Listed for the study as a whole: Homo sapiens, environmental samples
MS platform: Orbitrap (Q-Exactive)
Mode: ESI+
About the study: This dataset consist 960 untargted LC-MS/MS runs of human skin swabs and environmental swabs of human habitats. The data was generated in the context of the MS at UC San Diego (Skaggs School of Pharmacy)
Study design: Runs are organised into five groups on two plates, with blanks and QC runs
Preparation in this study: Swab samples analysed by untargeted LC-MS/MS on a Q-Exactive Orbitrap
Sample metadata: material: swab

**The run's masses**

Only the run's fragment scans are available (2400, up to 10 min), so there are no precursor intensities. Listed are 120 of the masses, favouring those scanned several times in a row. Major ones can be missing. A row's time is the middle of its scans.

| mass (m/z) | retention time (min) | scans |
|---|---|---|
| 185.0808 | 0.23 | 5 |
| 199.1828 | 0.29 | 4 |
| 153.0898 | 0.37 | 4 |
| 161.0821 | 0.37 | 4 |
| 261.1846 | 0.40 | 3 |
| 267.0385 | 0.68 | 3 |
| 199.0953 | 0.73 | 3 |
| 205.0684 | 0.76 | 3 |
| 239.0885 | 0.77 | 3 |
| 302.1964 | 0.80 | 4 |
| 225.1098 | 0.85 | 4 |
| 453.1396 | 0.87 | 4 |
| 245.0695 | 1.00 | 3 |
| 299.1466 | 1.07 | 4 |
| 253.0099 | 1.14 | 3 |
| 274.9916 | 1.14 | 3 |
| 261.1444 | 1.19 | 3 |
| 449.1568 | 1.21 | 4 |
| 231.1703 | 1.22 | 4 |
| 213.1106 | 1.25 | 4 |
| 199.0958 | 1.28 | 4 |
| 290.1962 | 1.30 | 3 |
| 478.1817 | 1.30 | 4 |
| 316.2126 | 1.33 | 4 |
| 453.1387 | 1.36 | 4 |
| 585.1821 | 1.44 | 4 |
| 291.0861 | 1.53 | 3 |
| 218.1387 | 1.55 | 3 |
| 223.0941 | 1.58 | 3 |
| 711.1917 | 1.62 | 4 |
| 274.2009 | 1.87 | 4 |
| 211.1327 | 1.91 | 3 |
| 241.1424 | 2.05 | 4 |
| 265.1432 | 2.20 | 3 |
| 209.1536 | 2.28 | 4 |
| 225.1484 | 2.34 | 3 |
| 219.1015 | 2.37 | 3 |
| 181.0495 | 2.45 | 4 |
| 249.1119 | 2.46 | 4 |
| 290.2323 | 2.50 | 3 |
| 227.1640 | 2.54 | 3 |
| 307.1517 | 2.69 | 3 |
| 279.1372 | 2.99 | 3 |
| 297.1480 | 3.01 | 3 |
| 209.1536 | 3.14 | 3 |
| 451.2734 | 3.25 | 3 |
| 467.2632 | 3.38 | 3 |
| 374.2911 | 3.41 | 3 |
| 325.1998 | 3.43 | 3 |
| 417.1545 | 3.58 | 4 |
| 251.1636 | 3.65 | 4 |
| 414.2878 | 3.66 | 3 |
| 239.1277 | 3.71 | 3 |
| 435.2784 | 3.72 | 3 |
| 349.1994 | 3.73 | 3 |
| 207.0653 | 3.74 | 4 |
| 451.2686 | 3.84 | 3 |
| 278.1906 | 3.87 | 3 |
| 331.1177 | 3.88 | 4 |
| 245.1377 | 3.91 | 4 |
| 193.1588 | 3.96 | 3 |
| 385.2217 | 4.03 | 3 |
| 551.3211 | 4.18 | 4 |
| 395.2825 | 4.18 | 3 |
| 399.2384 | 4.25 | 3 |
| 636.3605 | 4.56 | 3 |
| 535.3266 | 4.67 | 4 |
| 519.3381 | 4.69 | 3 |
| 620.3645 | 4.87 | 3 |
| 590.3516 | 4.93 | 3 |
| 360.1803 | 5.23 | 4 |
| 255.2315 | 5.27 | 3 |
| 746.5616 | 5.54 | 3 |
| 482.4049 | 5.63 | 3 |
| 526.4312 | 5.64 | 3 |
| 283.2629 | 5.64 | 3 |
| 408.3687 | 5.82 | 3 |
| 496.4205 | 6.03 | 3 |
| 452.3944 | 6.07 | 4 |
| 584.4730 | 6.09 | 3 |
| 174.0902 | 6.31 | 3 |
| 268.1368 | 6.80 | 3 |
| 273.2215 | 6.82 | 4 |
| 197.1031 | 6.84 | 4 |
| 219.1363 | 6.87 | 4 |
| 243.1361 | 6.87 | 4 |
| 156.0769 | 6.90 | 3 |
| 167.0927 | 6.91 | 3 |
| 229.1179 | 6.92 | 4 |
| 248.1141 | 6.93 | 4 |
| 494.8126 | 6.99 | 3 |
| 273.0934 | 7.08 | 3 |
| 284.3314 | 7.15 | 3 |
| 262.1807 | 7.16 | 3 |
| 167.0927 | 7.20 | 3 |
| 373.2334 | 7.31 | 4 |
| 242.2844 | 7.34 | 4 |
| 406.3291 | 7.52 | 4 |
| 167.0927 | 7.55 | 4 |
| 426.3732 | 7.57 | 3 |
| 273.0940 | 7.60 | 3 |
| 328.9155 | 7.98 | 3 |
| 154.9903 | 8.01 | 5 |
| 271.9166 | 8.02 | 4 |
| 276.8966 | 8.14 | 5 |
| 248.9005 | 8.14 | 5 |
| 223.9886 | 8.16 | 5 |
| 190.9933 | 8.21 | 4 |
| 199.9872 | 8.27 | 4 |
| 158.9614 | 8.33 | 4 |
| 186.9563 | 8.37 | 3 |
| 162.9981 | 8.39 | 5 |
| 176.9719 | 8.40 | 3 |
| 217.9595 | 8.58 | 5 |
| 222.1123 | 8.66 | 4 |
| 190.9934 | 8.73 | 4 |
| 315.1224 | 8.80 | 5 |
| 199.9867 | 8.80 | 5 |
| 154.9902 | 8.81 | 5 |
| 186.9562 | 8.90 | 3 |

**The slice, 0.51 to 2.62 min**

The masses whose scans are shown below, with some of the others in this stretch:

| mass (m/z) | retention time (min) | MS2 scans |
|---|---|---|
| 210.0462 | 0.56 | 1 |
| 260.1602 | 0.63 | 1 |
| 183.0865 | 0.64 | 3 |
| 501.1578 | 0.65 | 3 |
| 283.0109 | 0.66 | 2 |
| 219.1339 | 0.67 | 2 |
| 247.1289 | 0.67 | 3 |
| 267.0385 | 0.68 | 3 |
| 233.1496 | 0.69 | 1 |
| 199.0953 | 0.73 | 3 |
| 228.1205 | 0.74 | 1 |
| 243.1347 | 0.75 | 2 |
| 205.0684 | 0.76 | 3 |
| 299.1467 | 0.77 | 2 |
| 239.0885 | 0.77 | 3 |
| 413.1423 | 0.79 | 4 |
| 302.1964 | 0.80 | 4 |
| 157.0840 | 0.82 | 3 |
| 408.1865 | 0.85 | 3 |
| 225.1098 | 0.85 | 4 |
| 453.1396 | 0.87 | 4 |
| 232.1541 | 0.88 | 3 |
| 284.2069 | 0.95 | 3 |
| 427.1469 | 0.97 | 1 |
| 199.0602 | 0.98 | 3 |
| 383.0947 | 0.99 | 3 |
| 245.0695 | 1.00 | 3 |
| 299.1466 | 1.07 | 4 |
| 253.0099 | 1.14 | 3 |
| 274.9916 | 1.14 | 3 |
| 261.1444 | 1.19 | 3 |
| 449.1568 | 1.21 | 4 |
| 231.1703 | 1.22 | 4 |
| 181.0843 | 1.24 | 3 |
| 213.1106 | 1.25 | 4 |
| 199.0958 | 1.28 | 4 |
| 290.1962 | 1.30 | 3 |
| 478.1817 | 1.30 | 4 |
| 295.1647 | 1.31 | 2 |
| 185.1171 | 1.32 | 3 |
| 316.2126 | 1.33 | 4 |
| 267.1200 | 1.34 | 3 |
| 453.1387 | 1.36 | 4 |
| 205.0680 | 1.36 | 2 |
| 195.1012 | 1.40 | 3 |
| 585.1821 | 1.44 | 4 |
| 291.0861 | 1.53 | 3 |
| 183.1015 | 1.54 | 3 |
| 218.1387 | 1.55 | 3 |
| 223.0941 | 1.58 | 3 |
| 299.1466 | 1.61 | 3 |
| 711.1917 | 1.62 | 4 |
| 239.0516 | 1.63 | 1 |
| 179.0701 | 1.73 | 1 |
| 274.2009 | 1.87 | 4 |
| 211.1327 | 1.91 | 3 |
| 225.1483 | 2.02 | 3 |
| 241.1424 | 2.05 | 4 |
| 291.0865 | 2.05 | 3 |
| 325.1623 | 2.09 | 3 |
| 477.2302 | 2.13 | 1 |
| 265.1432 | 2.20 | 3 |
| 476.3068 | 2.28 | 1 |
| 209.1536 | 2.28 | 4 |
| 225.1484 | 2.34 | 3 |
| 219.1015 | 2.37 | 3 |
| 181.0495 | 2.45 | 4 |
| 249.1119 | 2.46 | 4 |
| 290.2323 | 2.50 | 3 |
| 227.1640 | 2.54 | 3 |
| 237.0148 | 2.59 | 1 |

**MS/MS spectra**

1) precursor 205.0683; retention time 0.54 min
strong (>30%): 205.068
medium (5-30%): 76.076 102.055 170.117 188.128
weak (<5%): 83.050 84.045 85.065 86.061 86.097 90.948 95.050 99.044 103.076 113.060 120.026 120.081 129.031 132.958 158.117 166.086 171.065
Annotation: By mass alone: 103.076 C5H11O2+, 102.055 C4H8NO2+, 95.050 C6H7O+. Formula: undetermined. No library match.

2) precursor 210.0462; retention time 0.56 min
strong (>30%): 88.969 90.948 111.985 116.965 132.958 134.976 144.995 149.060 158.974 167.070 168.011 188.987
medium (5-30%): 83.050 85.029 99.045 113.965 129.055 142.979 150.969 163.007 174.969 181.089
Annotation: Formula: undetermined. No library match.

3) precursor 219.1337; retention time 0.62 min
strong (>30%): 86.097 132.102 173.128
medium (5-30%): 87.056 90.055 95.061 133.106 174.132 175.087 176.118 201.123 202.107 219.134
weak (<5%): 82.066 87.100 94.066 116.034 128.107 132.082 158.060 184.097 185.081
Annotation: Level 3: C9H18N2O4 | [M+H]+ | Serylleucine or isomer | CC(C)CC(NC(=O)C(N)CO)C(=O)O. Class: Organic acids and derivatives > Carboxylic acids and derivatives.
Annotated peaks: 219.134: C9H19N2O4+ (precursor) | 201.123: C9H17N2O3+ (loss of H2O) | 173.128: C8H17N2O2+ (loss of CH2O2) | 132.102: C6H14NO2+ (loss of C3H5NO2) | 87.056: C3H7N2O+ | 86.097: C5H12N+

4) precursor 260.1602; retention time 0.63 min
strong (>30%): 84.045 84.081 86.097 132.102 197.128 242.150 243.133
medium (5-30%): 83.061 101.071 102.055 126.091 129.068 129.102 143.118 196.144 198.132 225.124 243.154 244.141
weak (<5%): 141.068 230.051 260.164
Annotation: Likely formula C11H21N3O4 ([M+H]+, ion C11H22N3O4+). Likely class: Carboxylic acids and derivatives.
Annotated peaks: 242.150: C11H20N3O3+ (loss of H2O) | 225.124: C11H17N2O3+ (loss of H2O + NH3) | 197.128: C10H17N2O2+ (loss of CH5NO2) | 196.144: C10H18N3O+ (loss of CH2O2 + H2O) | 143.118: C7H15N2O+ | 132.102: C6H14NO2+ | 129.102: C6H13N2O+ | 126.091: C7H12NO+ | 102.055: C4H8NO2+ | 101.071: C4H9N2O+ | 86.097: C5H12N+ | 84.081: C5H10N+ | 84.045: C4H6NO+ | 83.061: C4H7N2+
Possible structures for C11H21N3O4 [M+H]+ (probability): Gln-Ile, CCC(C)C(NC(=O)C(N)CCC(N)=O)C(=O)O: 0.10 | Gln-Leu, CC(C)CC(NC(=O)C(N)CCC(N)=O)C(=O)O: 0.06 | other: 0.84

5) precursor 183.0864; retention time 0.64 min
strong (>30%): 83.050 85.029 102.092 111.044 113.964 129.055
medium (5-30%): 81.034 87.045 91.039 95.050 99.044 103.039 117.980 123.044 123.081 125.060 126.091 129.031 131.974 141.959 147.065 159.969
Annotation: Tentatively Mannitol, OCC(O)C(O)C(O)C(O)CO or a related isomer (C6H14O6, [M+H]+). Much of the strong signal is not assigned to this ion.

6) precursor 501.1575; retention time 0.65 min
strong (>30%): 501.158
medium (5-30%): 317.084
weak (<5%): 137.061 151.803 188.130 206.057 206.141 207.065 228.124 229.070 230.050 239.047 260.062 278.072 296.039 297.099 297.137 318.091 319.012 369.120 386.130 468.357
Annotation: Likely formula C20H30O13 ([M+Na]+, ion C20H30NaO13+).
Annotated peaks: 501.158: C20H30NaO13+ (precursor) | 317.084: C11H18NaO9+ | 229.070: C10H13O6+ | 207.065: C11H11O4+ | 137.061: C8H9O2+

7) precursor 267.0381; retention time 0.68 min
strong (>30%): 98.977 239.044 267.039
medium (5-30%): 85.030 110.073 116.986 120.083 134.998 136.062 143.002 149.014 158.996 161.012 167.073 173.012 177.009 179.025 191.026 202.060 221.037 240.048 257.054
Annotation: Likely metal adduct ion.

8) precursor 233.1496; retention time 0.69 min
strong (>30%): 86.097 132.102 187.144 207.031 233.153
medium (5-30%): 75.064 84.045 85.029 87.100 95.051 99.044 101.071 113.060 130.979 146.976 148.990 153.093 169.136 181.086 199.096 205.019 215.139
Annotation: Losses from the precursor: H2O to 215.139, CH2O2 to 187.144. By mass alone: 132.102 C6H14NO2+, 113.060 C6H9O2+, 101.071 C4H9N2O+, 99.044 C5H7O2+, 86.097 C5H12N+, 85.029 C4H5O2+, 84.045 C4H6NO+. Possible markers: 86.097 (leucine or isoleucine immonium), 84.045 (glutamate or glutamine fragment). Formula: undetermined. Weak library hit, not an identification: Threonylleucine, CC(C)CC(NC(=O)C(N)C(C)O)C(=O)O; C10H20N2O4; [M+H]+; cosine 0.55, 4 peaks.

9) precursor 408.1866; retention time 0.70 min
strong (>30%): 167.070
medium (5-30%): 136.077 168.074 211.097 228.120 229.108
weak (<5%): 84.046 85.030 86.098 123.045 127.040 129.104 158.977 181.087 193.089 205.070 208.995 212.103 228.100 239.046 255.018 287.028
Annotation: Likely formula C17H26O10 ([M+NH4]+, ion C17H30NO10+).
Annotated peaks: 229.108: C11H17O5+ | 211.097: C11H15O4+ | 167.070: C9H11O3+
Possible structures for C17H26O10 [M+NH4]+ (probability): COc1cc(CC(O)CO)cc(OC)c1OC1OC(CO)C(O)C(O)C1O: 0.13 | Todatriol glucoside, COc1cc(CC(O)COC2OC(CO)C(O)C(O)C2O)cc(O)c1OC: 0.09 | other: 0.78

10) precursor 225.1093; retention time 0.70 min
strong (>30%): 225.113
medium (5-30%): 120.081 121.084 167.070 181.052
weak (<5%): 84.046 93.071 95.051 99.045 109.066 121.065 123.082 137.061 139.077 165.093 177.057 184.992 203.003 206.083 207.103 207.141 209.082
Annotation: Formula: undetermined. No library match.

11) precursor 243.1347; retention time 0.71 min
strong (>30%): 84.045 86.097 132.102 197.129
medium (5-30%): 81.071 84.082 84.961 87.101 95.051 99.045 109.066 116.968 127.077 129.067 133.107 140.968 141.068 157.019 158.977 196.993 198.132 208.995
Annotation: Tentative composition C11H19N2O4+. A better scan would help confirm this.
Annotated peaks: 197.129: C10H17N2O2+ (loss of CH2O2) | 132.102: C6H14NO2+ | 86.097: C5H12N+ | 84.045: C4H6NO+
Possible structures for C11H18N2O4 [M+H]+ (probability): 3-(5-butan-2-yl-3,6-dioxopiperazin-2-yl)propanoic acid, CCC(C)C1NC(=O)C(CCC(=O)O)NC1=O: 0.05 | PyroglutamylIsoleucine, CCC(C)C(NC(=O)C1CCC(=O)N1)C(=O)O: 0.04 | Pyroglutamylleucine, CC(C)CC(NC(=O)C1CCC(=O)N1)C(=O)O: 0.04 | other: 0.87

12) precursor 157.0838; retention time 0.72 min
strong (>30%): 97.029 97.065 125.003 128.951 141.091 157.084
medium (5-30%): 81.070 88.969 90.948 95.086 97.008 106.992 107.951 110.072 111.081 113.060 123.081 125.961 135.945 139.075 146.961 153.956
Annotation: Tentative composition C6H14NaO3+. This spectrum alone may not be enough to confirm it. Much of the strong signal is not assigned to this ion.

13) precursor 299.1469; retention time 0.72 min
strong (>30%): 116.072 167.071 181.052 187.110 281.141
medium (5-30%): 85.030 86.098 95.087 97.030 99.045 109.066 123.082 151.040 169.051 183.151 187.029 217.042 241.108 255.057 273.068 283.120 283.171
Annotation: Formula: undetermined. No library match.

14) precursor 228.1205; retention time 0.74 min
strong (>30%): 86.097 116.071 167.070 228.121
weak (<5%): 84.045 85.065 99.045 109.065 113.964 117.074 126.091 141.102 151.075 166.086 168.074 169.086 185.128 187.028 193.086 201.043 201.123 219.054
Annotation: Tentative composition C9H19NNaO4+. Another ion of the same compound would help confirm this.
Annotated peaks: 228.121: C9H19NNaO4+ (precursor) | 116.071: C5H10NO2+ | 86.097: C5H12N+

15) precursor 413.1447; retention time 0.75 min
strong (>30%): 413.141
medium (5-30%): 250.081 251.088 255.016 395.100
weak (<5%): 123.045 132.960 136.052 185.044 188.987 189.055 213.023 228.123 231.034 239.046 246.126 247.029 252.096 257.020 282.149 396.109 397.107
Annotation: Appears at about the same time as scan 9, and the two masses fit one molecule, C17H26O10, as [M+NH4]+ there and [M+Na]+ here. Without that clue: Tentative composition C18H22N4NaO6+. A better scan would help confirm this.
Annotated peaks: 413.141: C18H22N4NaO6+ (precursor) | 252.096: C9H15N3NaO4+ | 251.088: C11H16NaO5+ | 250.081: C9H13N3NaO4+ | 246.126: C16H17NNa+ | 239.046: C13H7N2O3+ | 231.034: C4H8N4NaO6+ | 228.123: C11H18NO4+ | 213.023: C4H6N4NaO5+ | 189.055: C11H9O3+ | 136.052: C8H8O2+•

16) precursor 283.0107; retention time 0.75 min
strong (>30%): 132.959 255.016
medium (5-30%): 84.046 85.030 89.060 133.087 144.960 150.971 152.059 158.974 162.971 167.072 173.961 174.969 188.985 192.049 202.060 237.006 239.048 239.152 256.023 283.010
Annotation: Losses from the precursor: CO to 255.016, CH2O2 to 237.006. By mass alone: 89.060 C4H9O2+. Formula candidates: C6H14NaO7P2+, score 0.25. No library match.

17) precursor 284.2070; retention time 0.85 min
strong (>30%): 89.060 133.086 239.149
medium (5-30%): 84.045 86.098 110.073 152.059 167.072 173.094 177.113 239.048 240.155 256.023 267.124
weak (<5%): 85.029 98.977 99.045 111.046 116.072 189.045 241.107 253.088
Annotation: Likely formula C12H26O6 ([M+NH4]+, ion C12H30NO6+). Likely class: Organooxygen compounds. A better scan would help confirm this.
Annotated peaks: 239.149: C10H23O6+ (loss of C2H7N) | 133.086: C6H13O3+ | 89.060: C4H9O2+ | 85.029: C4H5O2+
Possible structures for C12H26O6 [M+NH4]+ (probability): 3,6,9,12,15-Pentaoxaheptadecan-1-ol, CCOCCOCCOCCOCCOCCO: 0.49 | other: 0.51

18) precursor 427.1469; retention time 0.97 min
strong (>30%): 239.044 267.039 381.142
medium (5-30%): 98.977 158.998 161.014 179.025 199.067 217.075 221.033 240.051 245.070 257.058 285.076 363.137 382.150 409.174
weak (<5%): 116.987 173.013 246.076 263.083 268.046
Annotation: Probably not a sample metabolite as such: iron adduct ion, FeC16H32N2O6Na+.

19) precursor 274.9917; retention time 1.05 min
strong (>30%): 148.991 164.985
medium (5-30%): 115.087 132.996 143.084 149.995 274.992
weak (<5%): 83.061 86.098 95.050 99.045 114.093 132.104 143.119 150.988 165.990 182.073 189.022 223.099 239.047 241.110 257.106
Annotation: Composition C10H8N2NaO2S2+; not identified further. Likely class: Pyridines and derivatives.
Annotated peaks: 274.992: C10H8N2NaO2S2+ (precursor) | 164.985: C5H4NNaO2S+• | 148.991: C5H4NNaOS+•

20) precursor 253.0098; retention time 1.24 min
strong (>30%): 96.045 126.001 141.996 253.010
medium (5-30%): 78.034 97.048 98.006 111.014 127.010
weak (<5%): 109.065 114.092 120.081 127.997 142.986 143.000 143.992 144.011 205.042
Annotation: [M+H]+ of C10H8N2O2S2: Dipyrithione, [O-][n+]1ccccc1SSc1cccc[n+]1[O-]. Likely class: Pyridines and derivatives.
Annotated peaks: 253.010: C10H9N2O2S2+ (precursor) | 144.011: C5H6NO2S+ | 141.996: C5H4NO2S+ | 126.001: C5H4NOS+ | 98.006: C4H4NS+ | 96.045: C5H6NO+ | 78.034: C5H4N+
Possible structures for C10H8N2O2S2 [M+H]+ (probability): Dipyrithione, [O-][n+]1ccccc1SSc1cccc[n+]1[O-]: 0.91 | other: 0.09

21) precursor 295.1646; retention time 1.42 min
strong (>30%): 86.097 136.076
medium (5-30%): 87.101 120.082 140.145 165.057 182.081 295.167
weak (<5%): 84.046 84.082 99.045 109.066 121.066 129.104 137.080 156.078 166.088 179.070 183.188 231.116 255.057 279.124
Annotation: H-Leu-Tyr-OH, CC(C)CC(N)C(=O)NC(Cc1ccc(O)cc1)C(=O)O or a close isomer (C15H22N2O4, [M+H]+). Likely class: Carboxylic acids and derivatives.
Annotated peaks: 295.167: C15H23N2O4+ (precursor) | 182.081: C9H12NO3+ | 136.076: C8H10NO+ | 86.097: C5H12N+
Possible structures for C15H22N2O4 [M+H]+ (probability): H-Leu-Tyr-OH, CC(C)CC(N)C(=O)NC(Cc1ccc(O)cc1)C(=O)O: 0.45 | Ile-Tyr, CCC(C)C(N)C(=O)NC(Cc1ccc(O)cc1)C(=O)O: 0.07 | other: 0.48

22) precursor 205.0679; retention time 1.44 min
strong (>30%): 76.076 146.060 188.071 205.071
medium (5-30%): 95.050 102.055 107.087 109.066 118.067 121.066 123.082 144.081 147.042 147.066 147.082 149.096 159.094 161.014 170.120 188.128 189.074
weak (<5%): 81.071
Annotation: By mass alone: 144.081 C10H10N+, 95.050 C6H7O+. Formula: undetermined. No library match.

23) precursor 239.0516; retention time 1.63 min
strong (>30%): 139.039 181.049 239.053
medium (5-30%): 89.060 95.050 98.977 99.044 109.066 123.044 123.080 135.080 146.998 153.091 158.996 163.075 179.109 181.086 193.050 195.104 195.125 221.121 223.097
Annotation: By mass alone: 139.039 C7H7O3+, 123.044 C7H7O2+, 99.044 C5H7O2+, 95.050 C6H7O+, 89.060 C4H9O2+. Possible markers: 89.060 (polyethylene glycol unit). Formula: undetermined. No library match.

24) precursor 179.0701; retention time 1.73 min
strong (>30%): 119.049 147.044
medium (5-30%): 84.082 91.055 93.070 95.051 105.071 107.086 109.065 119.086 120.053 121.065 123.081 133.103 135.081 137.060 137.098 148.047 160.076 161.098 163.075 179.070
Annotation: Composition C10H11O3+; not identified further.
Annotated peaks: 179.070: C10H11O3+ (precursor) | 147.044: C9H7O2+ (loss of CH4O) | 137.060: C8H9O2+ (loss of C2H2O) | 121.065: C8H9O+ (loss of C2H2O2) | 119.049: C8H7O+ (loss of C2H4O2) | 109.065: C7H9O+ (loss of C3H2O2) | 107.086: C8H11+ (loss of C2O3) | 93.070: C7H9+ (loss of C3H2O3) | 91.055: C7H7+ (loss of C3H4O3)

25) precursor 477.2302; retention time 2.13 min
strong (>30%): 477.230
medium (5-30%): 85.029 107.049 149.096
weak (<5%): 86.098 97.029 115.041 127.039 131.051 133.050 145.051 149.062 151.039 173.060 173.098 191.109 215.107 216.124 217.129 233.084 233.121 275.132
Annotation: Composition C20H38NaO11+; not identified further. Another ion of the same compound would help confirm this.
Annotated peaks: 477.230: C20H38NaO11+ (precursor) | 215.107: C14H15O2+ | 173.060: C11H9O2+ | 151.039: C8H7O3+ | 149.096: C10H13O+ | 133.050: C5H9O4+ | 127.039: C6H7O3+ | 107.049: C7H7O+ | 97.029: C5H5O2+ | 85.029: C4H5O2+

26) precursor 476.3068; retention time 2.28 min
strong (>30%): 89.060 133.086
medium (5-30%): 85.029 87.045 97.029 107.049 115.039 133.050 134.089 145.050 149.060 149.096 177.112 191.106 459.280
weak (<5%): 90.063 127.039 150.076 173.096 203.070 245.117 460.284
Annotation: [M+NH4]+ of C20H42O11, probably decaethylene glycol, OCCOCCOCCOCCOCCOCCOCCOCCOCCOCCO. Likely class: Organooxygen compounds.
Annotated peaks: 459.280: C20H43O11+ (loss of NH3) | 245.117: C15H17O3+ | 191.106: C12H15O2+ | 177.112: C8H17O4+ | 173.096: C12H13O+ | 150.076: C5H12NO4+ | 149.096: C10H13O+ | 149.060: C9H9O2+ | 145.050: C6H9O4+ | 133.086: C6H13O3+ | 133.050: C5H9O4+ | 127.039: C6H7O3+ | 115.039: C5H7O3+ | 107.049: C7H7O+ | 97.029: C5H5O2+ | 89.060: C4H9O2+ | 87.045: C4H7O2+ | 85.029: C4H5O2+
Possible structures for C20H42O11 [M+NH4]+ (probability): decaethylene glycol, OCCOCCOCCOCCOCCOCCOCCOCCOCCOCCO: 0.84 | other: 0.16

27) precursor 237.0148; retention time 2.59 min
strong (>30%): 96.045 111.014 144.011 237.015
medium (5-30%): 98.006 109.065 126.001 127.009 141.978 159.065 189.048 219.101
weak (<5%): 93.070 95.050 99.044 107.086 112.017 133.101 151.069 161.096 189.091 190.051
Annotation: Tentative composition C10H9N2OS2+.
Annotated peaks: 237.015: C10H9N2OS2+ (precursor) | 189.048: C10H9N2S+ (loss of OS) | 141.978: C5H4NS2+ (loss of C5H5NO) | 127.009: C5H5NOS+• | 126.001: C5H4NOS+ | 111.014: C5H5NS+• | 98.006: C4H4NS+ | 96.045: C5H6NO+ | 95.050: C6H7O+
Possible structures for C10H8N2OS2 [M+H]+ (probability): 1-oxido-2-(pyridin-2-yldisulfanyl)pyridin-1-ium, [O-][n+]1ccccc1SSc1ccccn1: 0.16 | 2-pyridin-2-ylsulfinylsulfanylpyridine, [O-][S+](Sc1ccccn1)c1ccccn1: 0.07 | other: 0.77

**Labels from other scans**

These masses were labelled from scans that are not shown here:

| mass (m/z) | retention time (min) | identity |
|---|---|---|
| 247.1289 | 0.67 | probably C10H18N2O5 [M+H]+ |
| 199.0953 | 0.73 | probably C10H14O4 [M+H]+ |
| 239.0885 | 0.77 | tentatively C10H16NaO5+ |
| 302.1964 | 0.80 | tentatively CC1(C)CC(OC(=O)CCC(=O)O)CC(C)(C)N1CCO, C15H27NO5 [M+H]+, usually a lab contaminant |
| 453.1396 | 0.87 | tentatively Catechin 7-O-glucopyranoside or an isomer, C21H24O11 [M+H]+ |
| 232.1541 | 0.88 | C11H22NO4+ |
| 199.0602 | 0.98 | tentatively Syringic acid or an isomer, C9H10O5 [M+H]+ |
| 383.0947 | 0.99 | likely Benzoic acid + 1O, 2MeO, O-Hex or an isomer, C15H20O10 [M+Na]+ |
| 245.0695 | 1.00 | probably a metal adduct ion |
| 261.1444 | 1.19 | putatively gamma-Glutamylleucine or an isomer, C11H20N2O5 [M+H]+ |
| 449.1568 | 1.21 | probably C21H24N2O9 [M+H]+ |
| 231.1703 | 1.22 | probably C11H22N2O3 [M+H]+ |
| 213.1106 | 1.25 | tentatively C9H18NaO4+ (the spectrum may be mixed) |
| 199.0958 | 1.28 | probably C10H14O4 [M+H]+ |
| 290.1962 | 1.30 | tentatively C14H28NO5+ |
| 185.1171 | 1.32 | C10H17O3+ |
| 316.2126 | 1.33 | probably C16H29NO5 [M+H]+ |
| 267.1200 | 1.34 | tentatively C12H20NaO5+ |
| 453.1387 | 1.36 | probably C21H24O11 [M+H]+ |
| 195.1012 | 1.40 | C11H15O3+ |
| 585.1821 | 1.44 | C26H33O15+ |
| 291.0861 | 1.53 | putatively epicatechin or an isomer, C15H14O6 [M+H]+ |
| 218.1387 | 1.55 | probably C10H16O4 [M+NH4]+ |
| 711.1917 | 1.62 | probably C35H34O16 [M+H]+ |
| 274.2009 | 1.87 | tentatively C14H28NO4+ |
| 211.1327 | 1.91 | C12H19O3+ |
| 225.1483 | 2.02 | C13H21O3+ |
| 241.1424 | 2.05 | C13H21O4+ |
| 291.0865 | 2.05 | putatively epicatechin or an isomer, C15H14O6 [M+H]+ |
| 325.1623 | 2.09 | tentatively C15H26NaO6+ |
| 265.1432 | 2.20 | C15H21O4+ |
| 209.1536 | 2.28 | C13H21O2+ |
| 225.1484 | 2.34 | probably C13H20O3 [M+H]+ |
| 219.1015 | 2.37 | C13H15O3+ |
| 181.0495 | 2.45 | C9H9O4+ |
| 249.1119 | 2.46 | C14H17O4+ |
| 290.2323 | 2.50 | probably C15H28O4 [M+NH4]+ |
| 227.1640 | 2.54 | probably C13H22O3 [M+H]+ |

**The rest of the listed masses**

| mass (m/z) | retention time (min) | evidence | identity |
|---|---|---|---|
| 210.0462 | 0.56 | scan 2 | not assigned |
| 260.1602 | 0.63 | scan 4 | probably C11H21N3O4 [M+H]+ |
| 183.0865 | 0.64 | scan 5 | tentatively Mannitol or an isomer, C6H14O6 [M+H]+ (the spectrum may be mixed) |
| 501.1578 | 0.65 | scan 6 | probably C20H30O13 [M+Na]+ |
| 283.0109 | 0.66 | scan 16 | not assigned |
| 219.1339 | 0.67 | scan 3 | tentatively Serylleucine or an isomer, C9H18N2O4 [M+H]+ |
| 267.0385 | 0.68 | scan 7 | probably a metal adduct ion |
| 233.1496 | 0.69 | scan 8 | not assigned |
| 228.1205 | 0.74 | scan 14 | tentatively C9H19NNaO4+ |
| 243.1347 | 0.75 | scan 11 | tentatively C11H19N2O4+ |
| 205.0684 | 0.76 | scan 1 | not assigned |
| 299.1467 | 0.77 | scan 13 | not assigned |
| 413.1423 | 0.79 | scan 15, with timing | tentatively C18H22N4NaO6+, though it may just be [M+Na]+ of the molecule that gives 408.1865 (C17H26O10) |
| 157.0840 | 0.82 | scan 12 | tentatively C6H14NaO3+ (the spectrum may be mixed) |
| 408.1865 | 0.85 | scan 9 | probably C17H26O10 [M+NH4]+ |
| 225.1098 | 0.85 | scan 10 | not assigned |
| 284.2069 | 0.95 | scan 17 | probably C12H26O6 [M+NH4]+ |
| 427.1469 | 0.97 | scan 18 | probably an iron adduct ion |
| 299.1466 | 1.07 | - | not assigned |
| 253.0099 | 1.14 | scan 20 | Dipyrithione, C10H8N2O2S2 [M+H]+, usually a lab contaminant |
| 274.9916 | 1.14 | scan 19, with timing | probably [M+Na]+ of the molecule that gives 253.0099 (Dipyrithione), usually a lab contaminant |
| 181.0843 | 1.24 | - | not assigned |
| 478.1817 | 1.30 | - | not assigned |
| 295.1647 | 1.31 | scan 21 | H-Leu-Tyr-OH or an isomer, C15H22N2O4 [M+H]+ |
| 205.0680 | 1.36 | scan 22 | not assigned |
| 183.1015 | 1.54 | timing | probably [M+H-H2O]+ of the molecule that gives 218.1387 (C10H16O4) |
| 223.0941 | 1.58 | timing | probably [M+Na]+ of the molecule that gives 218.1387 (C10H16O4) |
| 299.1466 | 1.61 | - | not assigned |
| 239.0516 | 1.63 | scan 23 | not assigned |
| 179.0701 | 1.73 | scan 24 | C10H11O3+ |
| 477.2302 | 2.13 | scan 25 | probably C20H38NaO11+ |
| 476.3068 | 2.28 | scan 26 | likely decaethylene glycol, C20H42O11 [M+NH4]+, usually a lab contaminant |
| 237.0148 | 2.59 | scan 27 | tentatively C10H9N2OS2+ |

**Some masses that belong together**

- At 1.14 min, 2 masses probably come from one molecule, Dipyrithione (C10H8N2O2S2), usually a lab contaminant: 253.0099 [M+H]+ and 274.9916 [M+Na]+.
- At 1.55 min, 3 masses probably come from one molecule, C10H16O4: 218.1387 [M+NH4]+, 223.0941 [M+Na]+ and 183.1015 [M+H-H2O]+.